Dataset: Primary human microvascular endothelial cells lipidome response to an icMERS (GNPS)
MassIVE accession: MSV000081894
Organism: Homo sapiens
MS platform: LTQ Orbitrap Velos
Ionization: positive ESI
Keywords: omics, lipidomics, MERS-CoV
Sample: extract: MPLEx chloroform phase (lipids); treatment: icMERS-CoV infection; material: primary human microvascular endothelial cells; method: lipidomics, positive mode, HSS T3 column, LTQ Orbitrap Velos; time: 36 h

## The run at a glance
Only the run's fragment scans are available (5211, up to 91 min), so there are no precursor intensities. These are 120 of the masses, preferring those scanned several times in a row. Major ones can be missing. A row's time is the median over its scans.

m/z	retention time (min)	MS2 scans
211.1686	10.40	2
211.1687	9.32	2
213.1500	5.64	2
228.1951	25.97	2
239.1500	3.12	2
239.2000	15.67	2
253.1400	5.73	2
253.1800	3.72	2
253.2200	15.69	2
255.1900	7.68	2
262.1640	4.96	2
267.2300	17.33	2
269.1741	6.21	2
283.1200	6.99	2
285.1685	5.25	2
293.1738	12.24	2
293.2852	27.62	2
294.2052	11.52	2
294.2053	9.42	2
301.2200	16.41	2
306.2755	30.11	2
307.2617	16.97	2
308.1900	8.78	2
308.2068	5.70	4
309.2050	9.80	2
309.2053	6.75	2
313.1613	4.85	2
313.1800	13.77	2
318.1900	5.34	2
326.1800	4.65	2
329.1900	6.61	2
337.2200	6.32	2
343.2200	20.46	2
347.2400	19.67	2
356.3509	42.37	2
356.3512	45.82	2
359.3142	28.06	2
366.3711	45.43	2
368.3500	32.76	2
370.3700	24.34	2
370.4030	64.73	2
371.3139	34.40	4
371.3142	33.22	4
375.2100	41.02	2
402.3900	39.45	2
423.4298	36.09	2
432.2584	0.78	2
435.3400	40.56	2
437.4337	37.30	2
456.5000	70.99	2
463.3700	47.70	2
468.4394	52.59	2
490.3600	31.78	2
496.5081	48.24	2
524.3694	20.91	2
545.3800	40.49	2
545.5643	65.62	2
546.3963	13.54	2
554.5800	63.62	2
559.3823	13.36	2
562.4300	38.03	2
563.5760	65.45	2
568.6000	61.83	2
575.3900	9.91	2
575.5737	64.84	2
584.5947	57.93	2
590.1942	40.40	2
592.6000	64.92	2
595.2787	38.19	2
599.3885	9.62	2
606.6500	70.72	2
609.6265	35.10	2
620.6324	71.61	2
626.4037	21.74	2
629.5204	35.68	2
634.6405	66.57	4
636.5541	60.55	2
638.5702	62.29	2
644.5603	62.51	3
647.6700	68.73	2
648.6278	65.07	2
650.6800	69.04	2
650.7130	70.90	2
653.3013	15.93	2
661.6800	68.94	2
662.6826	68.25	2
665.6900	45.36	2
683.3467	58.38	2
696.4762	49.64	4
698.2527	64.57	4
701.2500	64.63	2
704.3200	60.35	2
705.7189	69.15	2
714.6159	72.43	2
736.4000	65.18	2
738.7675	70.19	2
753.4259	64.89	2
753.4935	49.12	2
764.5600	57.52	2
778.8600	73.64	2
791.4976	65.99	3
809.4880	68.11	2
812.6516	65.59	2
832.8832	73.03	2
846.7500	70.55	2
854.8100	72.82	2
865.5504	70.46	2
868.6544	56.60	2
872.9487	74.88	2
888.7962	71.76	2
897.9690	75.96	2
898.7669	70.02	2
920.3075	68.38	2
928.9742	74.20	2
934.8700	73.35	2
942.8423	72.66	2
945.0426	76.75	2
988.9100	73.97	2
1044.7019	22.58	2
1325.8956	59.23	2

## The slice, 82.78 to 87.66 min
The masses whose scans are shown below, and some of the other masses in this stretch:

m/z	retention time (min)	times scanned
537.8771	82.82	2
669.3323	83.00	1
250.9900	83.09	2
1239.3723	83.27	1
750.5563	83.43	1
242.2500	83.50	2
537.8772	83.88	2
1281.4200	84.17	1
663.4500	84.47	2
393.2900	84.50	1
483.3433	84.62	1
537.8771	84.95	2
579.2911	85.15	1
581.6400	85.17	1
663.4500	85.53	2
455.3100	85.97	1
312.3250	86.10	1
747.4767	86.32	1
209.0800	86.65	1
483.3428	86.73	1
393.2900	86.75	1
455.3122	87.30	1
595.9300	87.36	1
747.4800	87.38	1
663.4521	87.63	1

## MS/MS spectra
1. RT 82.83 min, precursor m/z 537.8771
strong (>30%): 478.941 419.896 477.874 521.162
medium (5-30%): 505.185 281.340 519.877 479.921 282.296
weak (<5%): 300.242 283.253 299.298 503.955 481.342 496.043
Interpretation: Reads as inorganic or metal-containing ion. A better scan would help confirm this. Confidence 0.78.

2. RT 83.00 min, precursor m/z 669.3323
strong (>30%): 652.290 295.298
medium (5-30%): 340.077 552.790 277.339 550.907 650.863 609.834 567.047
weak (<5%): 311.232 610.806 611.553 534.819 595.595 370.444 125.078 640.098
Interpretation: No annotation.

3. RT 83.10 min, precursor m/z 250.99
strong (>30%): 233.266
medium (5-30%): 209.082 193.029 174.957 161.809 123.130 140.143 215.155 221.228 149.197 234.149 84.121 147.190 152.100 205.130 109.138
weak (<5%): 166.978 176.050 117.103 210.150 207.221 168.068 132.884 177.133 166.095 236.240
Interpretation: Reads as inorganic or metal-containing ion. A better scan would help confirm this. Confidence 0.78.

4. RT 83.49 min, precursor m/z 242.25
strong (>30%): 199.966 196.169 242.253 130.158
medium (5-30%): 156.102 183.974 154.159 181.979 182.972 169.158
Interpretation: Unknown.

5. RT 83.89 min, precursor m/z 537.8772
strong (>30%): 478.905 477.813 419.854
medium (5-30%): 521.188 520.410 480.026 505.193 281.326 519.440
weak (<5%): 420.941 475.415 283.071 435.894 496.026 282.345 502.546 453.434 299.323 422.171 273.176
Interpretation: Reads as inorganic or metal-containing ion. A better scan would help confirm this. Confidence 0.78.

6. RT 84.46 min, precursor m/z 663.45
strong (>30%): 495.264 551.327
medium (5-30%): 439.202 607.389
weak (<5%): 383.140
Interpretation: [M+H]+, C42H63O4P, CC(C)(C)c1ccc(OP(=O)(Oc2ccc(C(C)(C)C)cc2C(C)(C)C)Oc2ccc(C(C)(C)C)cc2C(C)(C)C)c(C(C)(C)C)c1, Tris(2,4-di-tert-butylphenyl)phosphate [level 2]. Class: Organic phosphoric acids and derivatives.
Peak formulas, by exact mass:
  m/z 383.140 C22H24O4P+
  m/z 439.202 C26H32O4P+
  m/z 495.264 C30H40O4P+
  m/z 551.327 C34H48O4P+
  m/z 607.389 C38H56O4P+ (C4H8 lost)

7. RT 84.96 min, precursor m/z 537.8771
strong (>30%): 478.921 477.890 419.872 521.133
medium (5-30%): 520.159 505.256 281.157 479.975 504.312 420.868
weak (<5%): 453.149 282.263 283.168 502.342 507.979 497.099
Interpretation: Reads as inorganic or metal-containing ion. A better scan would help confirm this. Confidence 0.78.

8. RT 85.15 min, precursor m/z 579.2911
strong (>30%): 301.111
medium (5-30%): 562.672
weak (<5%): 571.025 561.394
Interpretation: Unknown.

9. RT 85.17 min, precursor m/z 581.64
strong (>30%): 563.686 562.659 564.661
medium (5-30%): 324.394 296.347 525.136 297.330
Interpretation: Reads as inorganic or metal-containing ion. Confidence 0.65.

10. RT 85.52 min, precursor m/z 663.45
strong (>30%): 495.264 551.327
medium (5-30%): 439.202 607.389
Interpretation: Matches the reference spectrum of Tris(2,4-di-tert-butylphenyl)phosphate. Formula C42H63O4P, ion [M+H]+, structure CC(C)(C)c1ccc(OP(=O)(Oc2ccc(C(C)(C)C)cc2C(C)(C)C)Oc2ccc(C(C)(C)C)cc2C(C)(C)C)c(C(C)(C)C)c1. Belongs to Organic acids and derivatives / Organic phosphoric acids and derivatives.
Peak formulas, by exact mass:
  m/z 439.202 C26H32O4P+
  m/z 495.264 C30H40O4P+
  m/z 551.327 C34H48O4P+
  m/z 607.389 C38H56O4P+ (C4H8 lost)

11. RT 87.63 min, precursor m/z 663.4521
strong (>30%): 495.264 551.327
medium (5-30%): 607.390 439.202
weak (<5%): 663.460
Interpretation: [M+H]+, C42H63O4P, CC(C)(C)c1ccc(OP(=O)(Oc2ccc(C(C)(C)C)cc2C(C)(C)C)Oc2ccc(C(C)(C)C)cc2C(C)(C)C)c(C(C)(C)C)c1, Tris(2,4-di-tert-butylphenyl)phosphate [level 2]. Class: Organic acids and derivatives / Organic phosphoric acids and derivatives.
Peak formulas, by exact mass:
  m/z 439.202 C26H32O4P+
  m/z 495.264 C30H40O4P+
  m/z 551.327 C34H48O4P+
  m/z 607.390 C38H56O4P+ (C4H8 lost)

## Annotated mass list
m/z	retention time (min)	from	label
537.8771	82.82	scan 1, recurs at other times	probably an inorganic or metal-containing ion (perhaps background, or a peak's tail)
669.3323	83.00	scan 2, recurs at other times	not assigned (perhaps background, or a peak's tail)
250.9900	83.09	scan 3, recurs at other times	probably an inorganic or metal-containing ion (perhaps background, or a peak's tail)
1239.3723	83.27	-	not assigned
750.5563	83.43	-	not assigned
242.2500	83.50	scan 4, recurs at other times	not assigned (perhaps background, or a peak's tail)
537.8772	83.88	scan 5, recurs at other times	probably an inorganic or metal-containing ion (perhaps background, or a peak's tail)
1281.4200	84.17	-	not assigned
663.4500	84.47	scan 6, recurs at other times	putatively Tris(2,4-di-tert-butylphenyl)phosphate, C42H63O4P [M+H]+, usually a lab contaminant (perhaps background, or a peak's tail)
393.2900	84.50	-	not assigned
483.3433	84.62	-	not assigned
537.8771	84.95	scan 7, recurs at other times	probably an inorganic or metal-containing ion (perhaps background, or a peak's tail)
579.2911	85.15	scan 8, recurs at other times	not assigned (perhaps background, or a peak's tail)
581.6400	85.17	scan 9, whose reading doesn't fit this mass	not assigned
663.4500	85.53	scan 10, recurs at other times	putatively Tris(2,4-di-tert-butylphenyl)phosphate, C42H63O4P [M+H]+, usually a lab contaminant (perhaps background, or a peak's tail)
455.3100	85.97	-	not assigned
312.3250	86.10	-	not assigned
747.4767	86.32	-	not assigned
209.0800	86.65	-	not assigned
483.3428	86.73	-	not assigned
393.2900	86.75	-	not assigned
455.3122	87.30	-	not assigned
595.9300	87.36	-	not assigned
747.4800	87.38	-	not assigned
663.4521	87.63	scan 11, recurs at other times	putatively Tris(2,4-di-tert-butylphenyl)phosphate, C42H63O4P [M+H]+, usually a lab contaminant (perhaps background, or a peak's tail)